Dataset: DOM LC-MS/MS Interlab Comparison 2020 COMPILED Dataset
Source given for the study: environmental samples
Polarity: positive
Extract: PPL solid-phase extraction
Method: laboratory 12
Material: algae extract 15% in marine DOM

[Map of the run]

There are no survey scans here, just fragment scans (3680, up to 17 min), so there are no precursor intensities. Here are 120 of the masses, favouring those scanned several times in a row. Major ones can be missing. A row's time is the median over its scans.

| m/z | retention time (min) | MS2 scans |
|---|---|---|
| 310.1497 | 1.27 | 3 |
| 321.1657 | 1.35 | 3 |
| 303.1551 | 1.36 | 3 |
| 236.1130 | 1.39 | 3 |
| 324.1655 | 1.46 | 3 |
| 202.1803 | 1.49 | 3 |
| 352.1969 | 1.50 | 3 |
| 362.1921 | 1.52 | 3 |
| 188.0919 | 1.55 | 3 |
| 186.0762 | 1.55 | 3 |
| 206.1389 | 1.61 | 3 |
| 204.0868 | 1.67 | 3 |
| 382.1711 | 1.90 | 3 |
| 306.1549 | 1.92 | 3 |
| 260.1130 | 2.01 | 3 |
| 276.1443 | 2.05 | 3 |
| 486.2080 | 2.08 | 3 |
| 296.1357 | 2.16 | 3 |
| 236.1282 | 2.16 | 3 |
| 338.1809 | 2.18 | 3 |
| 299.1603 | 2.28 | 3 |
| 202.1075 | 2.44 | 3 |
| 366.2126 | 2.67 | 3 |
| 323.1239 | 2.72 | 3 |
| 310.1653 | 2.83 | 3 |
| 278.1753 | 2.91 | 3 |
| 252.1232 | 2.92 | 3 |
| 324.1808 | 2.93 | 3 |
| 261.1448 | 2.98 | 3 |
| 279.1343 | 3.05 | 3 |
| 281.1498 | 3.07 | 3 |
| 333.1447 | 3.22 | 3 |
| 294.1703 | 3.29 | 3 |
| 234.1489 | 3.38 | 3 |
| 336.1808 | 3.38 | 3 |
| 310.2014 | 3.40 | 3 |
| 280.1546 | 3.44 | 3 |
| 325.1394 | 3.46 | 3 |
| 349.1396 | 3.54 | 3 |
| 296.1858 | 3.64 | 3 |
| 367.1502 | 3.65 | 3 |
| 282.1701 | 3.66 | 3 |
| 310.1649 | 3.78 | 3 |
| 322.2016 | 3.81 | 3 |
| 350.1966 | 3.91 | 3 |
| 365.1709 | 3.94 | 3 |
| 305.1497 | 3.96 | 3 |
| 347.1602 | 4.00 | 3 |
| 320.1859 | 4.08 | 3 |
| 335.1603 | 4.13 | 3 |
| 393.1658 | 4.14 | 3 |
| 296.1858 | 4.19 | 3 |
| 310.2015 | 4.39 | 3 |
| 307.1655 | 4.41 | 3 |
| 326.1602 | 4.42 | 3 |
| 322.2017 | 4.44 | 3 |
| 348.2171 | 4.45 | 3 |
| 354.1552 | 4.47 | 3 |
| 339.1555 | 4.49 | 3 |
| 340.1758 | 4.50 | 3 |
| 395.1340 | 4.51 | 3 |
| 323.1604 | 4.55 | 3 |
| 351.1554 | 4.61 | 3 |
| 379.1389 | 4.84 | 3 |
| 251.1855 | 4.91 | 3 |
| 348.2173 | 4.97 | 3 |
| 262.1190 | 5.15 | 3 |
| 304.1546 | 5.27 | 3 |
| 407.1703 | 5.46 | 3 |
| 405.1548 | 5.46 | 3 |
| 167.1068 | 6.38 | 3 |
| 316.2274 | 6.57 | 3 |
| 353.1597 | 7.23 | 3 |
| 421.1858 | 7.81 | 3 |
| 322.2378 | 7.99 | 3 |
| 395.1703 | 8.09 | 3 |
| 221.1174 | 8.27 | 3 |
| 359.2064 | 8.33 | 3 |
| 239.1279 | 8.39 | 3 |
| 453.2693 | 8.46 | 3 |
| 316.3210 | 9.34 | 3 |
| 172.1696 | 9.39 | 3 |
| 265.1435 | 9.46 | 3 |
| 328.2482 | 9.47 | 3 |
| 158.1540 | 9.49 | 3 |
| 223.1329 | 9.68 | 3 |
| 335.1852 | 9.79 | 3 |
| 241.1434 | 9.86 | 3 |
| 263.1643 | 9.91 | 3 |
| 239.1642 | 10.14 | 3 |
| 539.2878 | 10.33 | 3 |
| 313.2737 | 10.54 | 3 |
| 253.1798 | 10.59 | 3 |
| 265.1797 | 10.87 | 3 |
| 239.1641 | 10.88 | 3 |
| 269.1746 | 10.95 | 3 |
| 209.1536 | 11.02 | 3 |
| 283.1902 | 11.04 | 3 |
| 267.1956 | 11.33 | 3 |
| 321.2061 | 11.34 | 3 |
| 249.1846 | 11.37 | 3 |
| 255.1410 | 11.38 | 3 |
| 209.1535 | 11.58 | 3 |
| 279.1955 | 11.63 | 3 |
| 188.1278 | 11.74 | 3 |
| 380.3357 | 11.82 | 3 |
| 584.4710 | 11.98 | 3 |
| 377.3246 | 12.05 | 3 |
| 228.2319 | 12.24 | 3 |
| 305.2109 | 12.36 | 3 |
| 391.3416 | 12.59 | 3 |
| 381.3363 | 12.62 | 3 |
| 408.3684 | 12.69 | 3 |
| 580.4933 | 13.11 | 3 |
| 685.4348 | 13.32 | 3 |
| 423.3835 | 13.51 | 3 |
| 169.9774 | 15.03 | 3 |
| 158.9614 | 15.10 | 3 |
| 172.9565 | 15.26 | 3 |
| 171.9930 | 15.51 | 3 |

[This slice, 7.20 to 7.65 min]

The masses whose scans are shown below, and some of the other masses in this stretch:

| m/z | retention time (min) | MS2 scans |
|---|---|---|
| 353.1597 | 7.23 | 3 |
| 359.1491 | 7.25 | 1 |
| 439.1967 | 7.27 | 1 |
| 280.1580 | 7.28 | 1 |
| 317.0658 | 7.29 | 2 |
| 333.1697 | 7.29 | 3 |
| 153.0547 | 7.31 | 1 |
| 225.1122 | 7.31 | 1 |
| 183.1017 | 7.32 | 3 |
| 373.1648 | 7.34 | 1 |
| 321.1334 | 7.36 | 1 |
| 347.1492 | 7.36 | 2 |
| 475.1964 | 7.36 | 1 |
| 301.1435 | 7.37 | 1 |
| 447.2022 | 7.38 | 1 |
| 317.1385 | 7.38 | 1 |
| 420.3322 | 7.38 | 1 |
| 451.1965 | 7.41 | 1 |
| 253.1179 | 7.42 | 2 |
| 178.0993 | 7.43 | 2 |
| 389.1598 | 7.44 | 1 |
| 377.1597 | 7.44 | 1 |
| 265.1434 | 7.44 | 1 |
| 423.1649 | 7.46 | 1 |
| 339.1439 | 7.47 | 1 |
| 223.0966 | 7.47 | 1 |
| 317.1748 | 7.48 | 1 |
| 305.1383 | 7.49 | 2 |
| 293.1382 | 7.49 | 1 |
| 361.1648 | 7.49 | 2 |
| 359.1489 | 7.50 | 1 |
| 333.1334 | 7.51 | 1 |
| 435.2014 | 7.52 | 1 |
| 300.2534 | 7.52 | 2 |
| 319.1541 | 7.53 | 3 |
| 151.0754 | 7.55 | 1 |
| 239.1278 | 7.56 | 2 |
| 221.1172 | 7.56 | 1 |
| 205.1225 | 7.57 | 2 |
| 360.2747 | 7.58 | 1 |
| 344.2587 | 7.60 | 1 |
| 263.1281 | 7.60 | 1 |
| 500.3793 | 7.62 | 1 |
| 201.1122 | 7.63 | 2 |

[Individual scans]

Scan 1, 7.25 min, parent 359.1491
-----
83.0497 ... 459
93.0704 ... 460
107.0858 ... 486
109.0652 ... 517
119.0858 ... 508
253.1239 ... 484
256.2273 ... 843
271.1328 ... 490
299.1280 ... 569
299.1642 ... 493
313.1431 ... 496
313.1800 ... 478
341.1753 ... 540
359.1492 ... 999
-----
C20H23O6+; most likely C20H22O6 as [M+H]+. No structure assigned.
Assigned peaks:
  83.0497 C5H7O+
  93.0704 C7H9+
  107.0858 C8H11+
  109.0652 C7H9O+
  119.0858 C9H11+
  253.1239 C17H17O2+
  271.1328 C17H19O3+
  299.1280 C18H19O4+
  359.1492 C20H23O6+ (precursor)

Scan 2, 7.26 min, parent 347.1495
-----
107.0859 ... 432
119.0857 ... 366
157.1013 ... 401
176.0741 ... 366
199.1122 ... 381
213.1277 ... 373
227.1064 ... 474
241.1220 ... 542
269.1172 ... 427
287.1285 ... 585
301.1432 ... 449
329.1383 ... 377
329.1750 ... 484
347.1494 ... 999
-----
Ion formula C19H23O6+; adduct and structure open.
Assigned peaks:
  107.0859 C8H11+
  119.0857 C9H11+
  157.1013 C12H13+
  199.1122 C14H15O+
  213.1277 C15H17O+
  269.1172 C17H17O3+
  287.1285 C17H19O4+
  301.1432 C18H21O4+
  329.1383 C19H21O5+
  347.1494 C19H23O6+ (precursor)

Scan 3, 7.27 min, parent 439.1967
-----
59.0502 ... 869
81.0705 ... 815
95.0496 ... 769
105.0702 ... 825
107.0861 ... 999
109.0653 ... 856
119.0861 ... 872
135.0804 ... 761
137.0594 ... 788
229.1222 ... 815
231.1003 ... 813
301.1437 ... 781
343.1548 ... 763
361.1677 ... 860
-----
C22H31O9+; most likely C22H30O9 as [M+H]+. No structure assigned.
Assigned peaks:
  59.0502 C3H7O+
  81.0705 C6H9+
  95.0496 C6H7O+
  105.0702 C8H9+
  107.0861 C8H11+
  109.0653 C7H9O+
  119.0861 C9H11+
  135.0804 C9H11O+
  137.0594 C8H9O2+
  229.1222 C15H17O2+
  301.1437 C18H21O4+
  343.1548 C20H23O5+

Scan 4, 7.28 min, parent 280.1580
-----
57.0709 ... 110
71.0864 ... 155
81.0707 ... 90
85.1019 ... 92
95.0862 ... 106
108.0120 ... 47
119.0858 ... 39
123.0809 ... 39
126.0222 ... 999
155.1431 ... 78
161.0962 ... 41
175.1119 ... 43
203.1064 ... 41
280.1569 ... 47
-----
C12H26NO4S+; most likely C12H25NO4S as [M+H]+. No structure assigned. Likely class: Fatty Acyls.
Assigned peaks:
  57.0709 C4H9+
  71.0864 C5H11+
  81.0707 C6H9+
  85.1019 C6H13+
  95.0862 C7H11+
  108.0120 C2H6NO2S+
  126.0222 C2H8NO3S+
  155.1431 C10H19O+
  161.0962 C11H13O+
  175.1119 C12H15O+
  280.1569 C12H26NO4S+ (precursor)

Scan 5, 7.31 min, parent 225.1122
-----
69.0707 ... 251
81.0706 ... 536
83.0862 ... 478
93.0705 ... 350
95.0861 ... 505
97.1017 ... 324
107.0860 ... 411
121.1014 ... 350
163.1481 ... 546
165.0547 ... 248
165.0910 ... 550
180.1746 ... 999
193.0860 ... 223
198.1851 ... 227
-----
C12H17O4+; most likely C12H16O4 as [M+H]+. No structure assigned.
Assigned peaks:
  69.0707 C5H9+
  81.0706 C6H9+
  83.0862 C6H11+
  93.0705 C7H9+
  95.0861 C7H11+
  97.1017 C7H13+
  107.0860 C8H11+
  165.0547 C9H9O3+
  165.0910 C10H13O2+
  193.0860 C11H13O3+

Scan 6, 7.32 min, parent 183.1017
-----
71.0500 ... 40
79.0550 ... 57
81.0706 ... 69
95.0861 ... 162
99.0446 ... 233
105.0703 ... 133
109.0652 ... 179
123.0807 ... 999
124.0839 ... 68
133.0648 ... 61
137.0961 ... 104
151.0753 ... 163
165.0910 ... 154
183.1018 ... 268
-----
Ion formula C10H15O3+; adduct and structure open.
Assigned peaks:
  79.0550 C6H7+
  81.0706 C6H9+
  95.0861 C7H11+
  99.0446 C5H7O2+
  105.0703 C8H9+
  109.0652 C7H9O+
  133.0648 C9H9O+
  137.0961 C9H13O+
  151.0753 C9H11O2+
  165.0910 C10H13O2+
  183.1018 C10H15O3+ (precursor)

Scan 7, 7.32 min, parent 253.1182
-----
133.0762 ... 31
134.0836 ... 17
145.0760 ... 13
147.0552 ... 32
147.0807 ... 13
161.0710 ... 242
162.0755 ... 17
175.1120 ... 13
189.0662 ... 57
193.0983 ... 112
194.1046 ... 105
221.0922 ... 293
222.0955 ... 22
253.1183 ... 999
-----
C12H17N2O4+; most likely C12H16N2O4 as [M+H]+. No structure assigned.
Assigned peaks:
  133.0762 C8H9N2+
  145.0760 C9H9N2+
  147.0552 C8H7N2O+
  147.0807 C10H11O+
  161.0710 C9H9N2O+
  189.0662 C10H9N2O2+
  193.0983 C10H13N2O2+
  194.1046 C10H14N2O2+•
  221.0922 C11H13N2O3+
  253.1183 C12H17N2O4+ (precursor)

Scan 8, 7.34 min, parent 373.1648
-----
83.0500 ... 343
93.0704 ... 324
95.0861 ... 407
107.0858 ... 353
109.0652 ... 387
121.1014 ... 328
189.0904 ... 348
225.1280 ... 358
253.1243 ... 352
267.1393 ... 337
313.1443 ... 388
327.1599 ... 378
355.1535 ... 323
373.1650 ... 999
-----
Ion formula C21H25O6+; adduct and structure open.
Assigned peaks:
  83.0500 C5H7O+
  93.0704 C7H9+
  95.0861 C7H11+
  107.0858 C8H11+
  109.0652 C7H9O+
  225.1280 C16H17O+
  267.1393 C18H19O2+
  313.1443 C19H21O4+
  327.1599 C20H23O4+
  373.1650 C21H25O6+ (precursor)

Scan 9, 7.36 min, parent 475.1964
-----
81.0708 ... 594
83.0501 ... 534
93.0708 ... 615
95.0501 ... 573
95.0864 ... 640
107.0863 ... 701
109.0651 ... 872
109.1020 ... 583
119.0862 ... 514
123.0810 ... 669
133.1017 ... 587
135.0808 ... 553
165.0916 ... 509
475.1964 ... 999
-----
C25H31O9+; most likely C25H30O9 as [M+H]+. No structure assigned.
Assigned peaks:
  81.0708 C6H9+
  83.0501 C5H7O+
  93.0708 C7H9+
  95.0501 C6H7O+
  95.0864 C7H11+
  107.0863 C8H11+
  109.0651 C7H9O+
  109.1020 C8H13+
  119.0862 C9H11+
  135.0808 C9H11O+
  165.0916 C10H13O2+
  475.1964 C25H31O9+ (precursor)

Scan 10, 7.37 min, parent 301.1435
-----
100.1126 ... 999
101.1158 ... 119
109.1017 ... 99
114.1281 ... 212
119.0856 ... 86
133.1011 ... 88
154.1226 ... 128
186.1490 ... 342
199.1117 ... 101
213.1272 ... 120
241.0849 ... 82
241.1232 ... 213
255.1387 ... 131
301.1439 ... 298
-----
Ion formula C18H21O4+; adduct and structure open. Much of the strong signal is not assigned to this ion.

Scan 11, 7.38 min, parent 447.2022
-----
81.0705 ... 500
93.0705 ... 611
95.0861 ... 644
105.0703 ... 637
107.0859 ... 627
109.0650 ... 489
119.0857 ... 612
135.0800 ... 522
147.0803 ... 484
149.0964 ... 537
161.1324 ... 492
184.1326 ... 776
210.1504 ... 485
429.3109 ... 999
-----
Ion formula C24H31O8+; adduct and structure open. A better scan would help confirm this.
Assigned peaks:
  81.0705 C6H9+
  93.0705 C7H9+
  95.0861 C7H11+
  105.0703 C8H9+
  107.0859 C8H11+
  109.0650 C7H9O+
  119.0857 C9H11+
  135.0800 C9H11O+
  147.0803 C10H11O+
  149.0964 C10H13O+
  161.1324 C12H17+

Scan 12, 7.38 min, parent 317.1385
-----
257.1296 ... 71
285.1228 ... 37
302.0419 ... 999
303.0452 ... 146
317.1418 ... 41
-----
Tentative composition C18H21O5+. May be an in-source fragment.

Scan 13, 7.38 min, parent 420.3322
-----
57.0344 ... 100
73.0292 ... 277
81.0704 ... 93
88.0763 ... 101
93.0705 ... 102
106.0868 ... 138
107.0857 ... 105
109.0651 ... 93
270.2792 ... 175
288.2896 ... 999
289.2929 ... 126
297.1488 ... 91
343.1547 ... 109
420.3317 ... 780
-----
Tentative composition C22H46NO6+. A better scan would help confirm this.
Assigned peaks:
  57.0344 C3H5O+
  73.0292 C3H5O2+
  81.0704 C6H9+
  88.0763 C4H10NO+
  93.0705 C7H9+
  106.0868 C4H12NO2+
  107.0857 C8H11+
  109.0651 C7H9O+
  270.2792 C17H36NO+
  288.2896 C17H38NO2+
  420.3317 C22H46NO6+ (precursor)

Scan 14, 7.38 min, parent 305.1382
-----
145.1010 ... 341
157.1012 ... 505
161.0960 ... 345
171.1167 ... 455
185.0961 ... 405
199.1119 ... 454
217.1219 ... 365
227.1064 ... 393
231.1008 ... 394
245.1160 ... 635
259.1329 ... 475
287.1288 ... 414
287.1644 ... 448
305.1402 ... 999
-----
Ion formula C17H21O5+; adduct and structure open.
Assigned peaks:
  145.1010 C11H13+
  157.1012 C12H13+
  161.0960 C11H13O+
  171.1167 C13H15+
  185.0961 C13H13O+
  199.1119 C14H15O+
  227.1064 C15H15O2+
  259.1329 C16H19O3+
  287.1288 C17H19O4+
  305.1402 C17H21O5+ (precursor)

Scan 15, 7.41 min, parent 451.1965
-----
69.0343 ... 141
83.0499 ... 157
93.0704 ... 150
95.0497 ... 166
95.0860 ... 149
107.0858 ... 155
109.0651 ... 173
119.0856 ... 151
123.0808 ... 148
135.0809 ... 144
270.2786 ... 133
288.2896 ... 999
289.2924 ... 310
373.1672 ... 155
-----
C23H31O9+; most likely C23H30O9 as [M+H]+. No structure assigned.
Assigned peaks:
  69.0343 C4H5O+
  83.0499 C5H7O+
  93.0704 C7H9+
  95.0497 C6H7O+
  95.0860 C7H11+
  107.0858 C8H11+
  109.0651 C7H9O+
  119.0856 C9H11+
  135.0809 C9H11O+
  373.1672 C21H25O6+

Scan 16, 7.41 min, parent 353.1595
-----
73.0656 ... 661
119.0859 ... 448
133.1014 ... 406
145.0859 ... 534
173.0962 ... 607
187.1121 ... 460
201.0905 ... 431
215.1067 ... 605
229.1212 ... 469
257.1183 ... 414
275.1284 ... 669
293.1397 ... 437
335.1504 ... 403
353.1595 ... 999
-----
C18H25O7+; most likely C18H24O7 as [M+H]+. No structure assigned.
Assigned peaks:
  73.0656 C4H9O+
  119.0859 C9H11+
  145.0859 C7H13O3+
  173.0962 C12H13O+
  187.1121 C13H15O+
  215.1067 C14H15O2+
  257.1183 C16H17O3+
  275.1284 C16H19O4+
  293.1397 C16H21O5+
  335.1504 C18H23O6+
  353.1595 C18H25O7+ (precursor)

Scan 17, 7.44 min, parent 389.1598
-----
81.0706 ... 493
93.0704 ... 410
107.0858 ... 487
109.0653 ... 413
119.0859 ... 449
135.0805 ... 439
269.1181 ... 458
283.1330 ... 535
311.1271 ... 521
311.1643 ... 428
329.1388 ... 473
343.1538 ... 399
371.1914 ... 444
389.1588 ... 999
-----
Ion formula C21H25O7+; adduct and structure open.
Assigned peaks:
  81.0706 C6H9+
  93.0704 C7H9+
  107.0858 C8H11+
  109.0653 C7H9O+
  119.0859 C9H11+
  135.0805 C9H11O+
  269.1181 C17H17O3+
  283.1330 C18H19O3+
  311.1643 C20H23O3+
  329.1388 C19H21O5+
  343.1538 C20H23O5+
  389.1588 C21H25O7+ (precursor)

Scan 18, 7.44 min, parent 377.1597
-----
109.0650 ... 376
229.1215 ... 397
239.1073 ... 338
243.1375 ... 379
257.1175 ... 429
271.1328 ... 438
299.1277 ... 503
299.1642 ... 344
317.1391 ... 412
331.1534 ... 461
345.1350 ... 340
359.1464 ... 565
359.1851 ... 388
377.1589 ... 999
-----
Ion formula C20H25O7+; adduct and structure open.
Assigned peaks:
  109.0650 C7H9O+
  239.1073 C16H15O2+
  257.1175 C16H17O3+
  271.1328 C17H19O3+
  299.1277 C18H19O4+
  299.1642 C19H23O3+
  317.1391 C18H21O5+
  345.1350 C19H21O6+
  377.1589 C20H25O7+ (precursor)

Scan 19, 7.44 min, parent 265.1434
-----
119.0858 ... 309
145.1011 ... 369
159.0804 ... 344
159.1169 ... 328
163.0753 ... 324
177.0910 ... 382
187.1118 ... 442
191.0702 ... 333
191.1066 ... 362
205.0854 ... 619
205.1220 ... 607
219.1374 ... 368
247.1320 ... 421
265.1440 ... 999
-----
Ion formula C15H21O4+; adduct and structure open.
Assigned peaks:
  119.0858 C9H11+
  145.1011 C11H13+
  159.0804 C11H11O+
  159.1169 C12H15+
  163.0753 C10H11O2+
  177.0910 C11H13O2+
  187.1118 C13H15O+
  191.0702 C11H11O3+
  191.1066 C12H15O2+
  205.1220 C13H17O2+
  265.1440 C15H21O4+ (precursor)

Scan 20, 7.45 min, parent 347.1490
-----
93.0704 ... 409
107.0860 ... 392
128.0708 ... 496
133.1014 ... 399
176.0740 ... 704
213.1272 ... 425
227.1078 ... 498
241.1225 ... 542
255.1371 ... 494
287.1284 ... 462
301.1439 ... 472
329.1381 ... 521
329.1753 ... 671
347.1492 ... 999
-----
Ion formula C19H23O6+; adduct and structure open.
Assigned peaks:
  93.0704 C7H9+
  107.0860 C8H11+
  213.1272 C15H17O+
  227.1078 C15H15O2+
  241.1225 C16H17O2+
  287.1284 C17H19O4+
  301.1439 C18H21O4+
  329.1381 C19H21O5+
  347.1492 C19H23O6+ (precursor)

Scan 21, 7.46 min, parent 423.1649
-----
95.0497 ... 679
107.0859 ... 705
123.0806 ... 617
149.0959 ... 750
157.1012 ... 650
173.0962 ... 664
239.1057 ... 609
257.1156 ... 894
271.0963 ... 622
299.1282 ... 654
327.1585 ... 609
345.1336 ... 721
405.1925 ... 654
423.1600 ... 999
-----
Tentative composition C21H27O9+.
Assigned peaks:
  95.0497 C6H7O+
  107.0859 C8H11+
  149.0959 C10H13O+
  157.1012 C12H13+
  173.0962 C12H13O+
  299.1282 C18H19O4+
  345.1336 C19H21O6+

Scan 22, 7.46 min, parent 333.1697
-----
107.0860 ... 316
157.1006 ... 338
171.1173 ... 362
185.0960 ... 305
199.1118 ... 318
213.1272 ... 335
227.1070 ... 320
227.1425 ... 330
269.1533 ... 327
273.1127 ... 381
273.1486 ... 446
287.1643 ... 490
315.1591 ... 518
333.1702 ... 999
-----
Ion formula C19H25O5+; adduct and structure open.
Assigned peaks:
  107.0860 C8H11+
  171.1173 C13H15+
  185.0960 C13H13O+
  199.1118 C14H15O+
  213.1272 C15H17O+
  227.1070 C15H15O2+
  273.1127 C16H17O4+
  273.1486 C17H21O3+
  287.1643 C18H23O3+
  315.1591 C19H23O4+
  333.1702 C19H25O5+ (precursor)

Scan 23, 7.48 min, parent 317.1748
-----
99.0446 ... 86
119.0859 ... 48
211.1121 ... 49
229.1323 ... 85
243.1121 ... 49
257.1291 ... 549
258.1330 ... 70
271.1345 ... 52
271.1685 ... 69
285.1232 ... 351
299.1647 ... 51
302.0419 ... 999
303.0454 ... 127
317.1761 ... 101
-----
Tentative composition C19H25O4+. The call may need more than this one scan. Much of the strong signal is not assigned to this ion.

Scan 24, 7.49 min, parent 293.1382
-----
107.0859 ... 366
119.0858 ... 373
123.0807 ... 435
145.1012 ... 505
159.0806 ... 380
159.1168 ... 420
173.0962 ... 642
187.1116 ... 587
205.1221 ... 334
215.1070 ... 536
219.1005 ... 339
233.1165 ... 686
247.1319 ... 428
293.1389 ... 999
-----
Ion formula C16H21O5+; adduct and structure open.
Assigned peaks:
  107.0859 C8H11+
  119.0858 C9H11+
  145.1012 C11H13+
  159.0806 C11H11O+
  159.1168 C12H15+
  173.0962 C12H13O+
  187.1116 C13H15O+
  205.1221 C13H17O2+
  215.1070 C14H15O2+
  293.1389 C16H21O5+ (precursor)

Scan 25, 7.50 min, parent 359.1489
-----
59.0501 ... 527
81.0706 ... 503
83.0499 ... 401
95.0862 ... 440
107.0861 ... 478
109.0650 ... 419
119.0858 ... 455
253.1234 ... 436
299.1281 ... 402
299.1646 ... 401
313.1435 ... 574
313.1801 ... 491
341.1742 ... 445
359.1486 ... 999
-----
C20H23O6+; most likely C20H22O6 as [M+H]+. No structure assigned.
Assigned peaks:
  59.0501 C3H7O+
  81.0706 C6H9+
  83.0499 C5H7O+
  95.0862 C7H11+
  107.0861 C8H11+
  109.0650 C7H9O+
  119.0858 C9H11+
  253.1234 C17H17O2+
  299.1281 C18H19O4+
  313.1435 C19H21O4+
  359.1486 C20H23O6+ (precursor)

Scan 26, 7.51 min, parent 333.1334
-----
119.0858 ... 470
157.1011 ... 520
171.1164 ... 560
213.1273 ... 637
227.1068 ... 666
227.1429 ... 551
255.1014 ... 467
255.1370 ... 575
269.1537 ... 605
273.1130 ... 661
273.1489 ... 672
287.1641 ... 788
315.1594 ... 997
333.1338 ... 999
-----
Tentative composition C18H21O6+. The call may need more than this one scan.
Assigned peaks:
  119.0858 C9H11+
  157.1011 C12H13+
  171.1164 C13H15+
  213.1273 C15H17O+
  227.1068 C15H15O2+
  227.1429 C16H19O+
  255.1014 C16H15O3+
  273.1130 C16H17O4+
  333.1338 C18H21O6+ (precursor)

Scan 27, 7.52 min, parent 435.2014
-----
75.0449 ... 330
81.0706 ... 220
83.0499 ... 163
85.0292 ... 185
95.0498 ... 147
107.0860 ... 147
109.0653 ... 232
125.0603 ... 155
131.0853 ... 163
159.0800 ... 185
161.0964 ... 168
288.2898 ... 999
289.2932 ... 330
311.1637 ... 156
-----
C23H31O8+; most likely C23H30O8 as [M+H]+. No structure assigned.
Assigned peaks:
  75.0449 C3H7O2+
  81.0706 C6H9+
  83.0499 C5H7O+
  85.0292 C4H5O2+
  95.0498 C6H7O+
  107.0860 C8H11+
  109.0653 C7H9O+
  125.0603 C7H9O2+
  131.0853 C10H11+
  159.0800 C11H11O+
  161.0964 C11H13O+

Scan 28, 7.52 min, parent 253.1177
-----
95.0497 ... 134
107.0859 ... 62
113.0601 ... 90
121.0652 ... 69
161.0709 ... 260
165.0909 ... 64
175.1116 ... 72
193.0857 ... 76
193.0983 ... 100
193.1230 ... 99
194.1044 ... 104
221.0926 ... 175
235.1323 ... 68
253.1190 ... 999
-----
C12H17N2O4+; most likely C12H16N2O4 as [M+H]+. No structure assigned.
Assigned peaks:
  95.0497 C6H7O+
  107.0859 C8H11+
  113.0601 C6H9O2+
  121.0652 C8H9O+
  161.0709 C9H9N2O+
  165.0909 C10H13O2+
  193.0857 C11H13O3+
  193.0983 C10H13N2O2+
  221.0926 C11H13N2O3+
  253.1190 C12H17N2O4+ (precursor)

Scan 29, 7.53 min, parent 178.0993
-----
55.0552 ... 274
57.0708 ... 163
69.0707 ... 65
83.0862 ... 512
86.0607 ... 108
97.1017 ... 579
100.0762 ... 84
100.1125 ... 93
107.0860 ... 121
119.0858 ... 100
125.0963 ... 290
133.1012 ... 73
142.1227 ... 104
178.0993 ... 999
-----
C8H17ClNO+; most likely C8H16ClNO as [M+H]+. No structure assigned.
Possible structures for C8H16ClNO [M+H]+ (probability):
  8-chlorooctanamide, NC(=O)CCCCCCCCl (0.34)
  3-chlorooctanamide, CCCCCC(Cl)CC(N)=O (0.06)
  not listed (0.60)
Assigned peaks:
  55.0552 C4H7+
  57.0708 C4H9+
  69.0707 C5H9+
  83.0862 C6H11+
  86.0607 C4H8NO+
  97.1017 C7H13+
  100.0762 C5H10NO+
  100.1125 C6H14N+
  142.1227 C8H16NO+
  178.0993 C8H17ClNO+ (precursor)

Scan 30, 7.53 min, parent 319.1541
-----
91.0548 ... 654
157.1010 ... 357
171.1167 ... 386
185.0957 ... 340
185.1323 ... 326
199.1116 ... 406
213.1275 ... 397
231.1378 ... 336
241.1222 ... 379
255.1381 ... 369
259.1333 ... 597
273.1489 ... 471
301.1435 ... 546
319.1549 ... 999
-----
Ion formula C18H23O5+; adduct and structure open.
Assigned peaks:
  91.0548 C7H7+
  157.1010 C12H13+
  171.1167 C13H15+
  185.1323 C14H17+
  199.1116 C14H15O+
  213.1275 C15H17O+
  231.1378 C15H19O2+
  241.1222 C16H17O2+
  255.1381 C17H19O2+
  259.1333 C16H19O3+
  273.1489 C17H21O3+
  301.1435 C18H21O4+
  319.1549 C18H23O5+ (precursor)

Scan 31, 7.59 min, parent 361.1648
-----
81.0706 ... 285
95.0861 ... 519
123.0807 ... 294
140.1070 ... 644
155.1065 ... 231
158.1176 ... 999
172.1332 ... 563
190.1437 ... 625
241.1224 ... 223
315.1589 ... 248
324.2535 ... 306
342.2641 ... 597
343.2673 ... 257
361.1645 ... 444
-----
C20H25O6+; most likely C20H24O6 as [M+H]+. No structure assigned.

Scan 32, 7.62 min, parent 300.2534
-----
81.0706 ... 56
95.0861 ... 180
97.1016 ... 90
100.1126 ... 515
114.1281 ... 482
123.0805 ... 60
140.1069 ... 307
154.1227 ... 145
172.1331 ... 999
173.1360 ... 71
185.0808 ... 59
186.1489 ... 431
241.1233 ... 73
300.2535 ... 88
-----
Tentative composition C17H34NO3+.
Assigned peaks:
  81.0706 C6H9+
  95.0861 C7H11+
  97.1016 C7H13+
  100.1126 C6H14N+
  114.1281 C7H16N+
  140.1069 C8H14NO+
  154.1227 C9H16NO+
  172.1331 C9H18NO2+
  186.1489 C10H20NO2+
  300.2535 C17H34NO3+ (precursor)

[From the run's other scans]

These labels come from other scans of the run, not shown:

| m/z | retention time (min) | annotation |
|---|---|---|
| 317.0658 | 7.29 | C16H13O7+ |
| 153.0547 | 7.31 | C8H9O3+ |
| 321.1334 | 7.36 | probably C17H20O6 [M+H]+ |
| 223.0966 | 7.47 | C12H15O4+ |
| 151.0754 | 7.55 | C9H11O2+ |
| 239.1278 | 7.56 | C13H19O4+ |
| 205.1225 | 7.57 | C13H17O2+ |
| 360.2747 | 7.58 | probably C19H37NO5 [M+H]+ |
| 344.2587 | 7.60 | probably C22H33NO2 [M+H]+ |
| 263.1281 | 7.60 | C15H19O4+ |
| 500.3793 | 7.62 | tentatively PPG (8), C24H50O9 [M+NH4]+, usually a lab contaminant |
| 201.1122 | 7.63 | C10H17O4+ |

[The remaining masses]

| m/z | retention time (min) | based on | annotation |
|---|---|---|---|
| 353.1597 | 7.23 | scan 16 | probably C18H24O7 [M+H]+ |
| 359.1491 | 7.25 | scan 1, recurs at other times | probably C20H22O6 [M+H]+ (perhaps background, or a peak's tail) |
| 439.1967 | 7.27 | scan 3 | probably C22H30O9 [M+H]+ |
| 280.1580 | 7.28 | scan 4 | probably C12H25NO4S [M+H]+ |
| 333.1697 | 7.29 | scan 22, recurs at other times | C19H25O5+ (perhaps background, or a peak's tail) |
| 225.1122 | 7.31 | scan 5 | probably C12H16O4 [M+H]+ |
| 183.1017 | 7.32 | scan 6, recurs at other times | C10H15O3+ (perhaps background, or a peak's tail) |
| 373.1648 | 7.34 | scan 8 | C21H25O6+ |
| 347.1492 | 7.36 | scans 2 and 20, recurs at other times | C19H23O6+ (perhaps background, or a peak's tail) |
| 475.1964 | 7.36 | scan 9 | probably C25H30O9 [M+H]+ |
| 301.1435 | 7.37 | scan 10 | probably C18H21O4+ (the spectrum may be mixed) |
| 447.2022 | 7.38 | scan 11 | probably C24H31O8+ |
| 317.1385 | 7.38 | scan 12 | tentatively C18H21O5+ |
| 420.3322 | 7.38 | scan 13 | tentatively C22H46NO6+ |
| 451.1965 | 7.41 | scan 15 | probably C23H30O9 [M+H]+ |
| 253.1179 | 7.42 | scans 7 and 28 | probably C12H16N2O4 [M+H]+ |
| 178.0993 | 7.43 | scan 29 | probably C8H16ClNO [M+H]+ |
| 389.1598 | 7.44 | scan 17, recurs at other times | C21H25O7+ (perhaps background, or a peak's tail) |
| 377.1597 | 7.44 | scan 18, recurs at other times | C20H25O7+ (perhaps background, or a peak's tail) |
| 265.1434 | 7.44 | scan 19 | C15H21O4+ |
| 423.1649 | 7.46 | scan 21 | tentatively C21H27O9+ |
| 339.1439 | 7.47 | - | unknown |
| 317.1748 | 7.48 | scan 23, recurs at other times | tentatively C19H25O4+ (the spectrum may be mixed) (perhaps background, or a peak's tail) |
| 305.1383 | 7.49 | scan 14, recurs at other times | C17H21O5+ (perhaps background, or a peak's tail) |
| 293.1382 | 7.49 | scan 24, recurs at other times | C16H21O5+ (perhaps background, or a peak's tail) |
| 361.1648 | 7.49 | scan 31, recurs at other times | probably C20H24O6 [M+H]+ (perhaps background, or a peak's tail) |
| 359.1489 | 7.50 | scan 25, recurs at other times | probably C20H22O6 [M+H]+ (perhaps background, or a peak's tail) |
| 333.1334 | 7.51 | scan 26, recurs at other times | tentatively C18H21O6+ (perhaps background, or a peak's tail) |
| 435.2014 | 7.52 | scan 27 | probably C23H30O8 [M+H]+ |
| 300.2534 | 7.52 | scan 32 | tentatively C17H34NO3+ |
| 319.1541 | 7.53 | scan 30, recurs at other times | C18H23O5+ (perhaps background, or a peak's tail) |
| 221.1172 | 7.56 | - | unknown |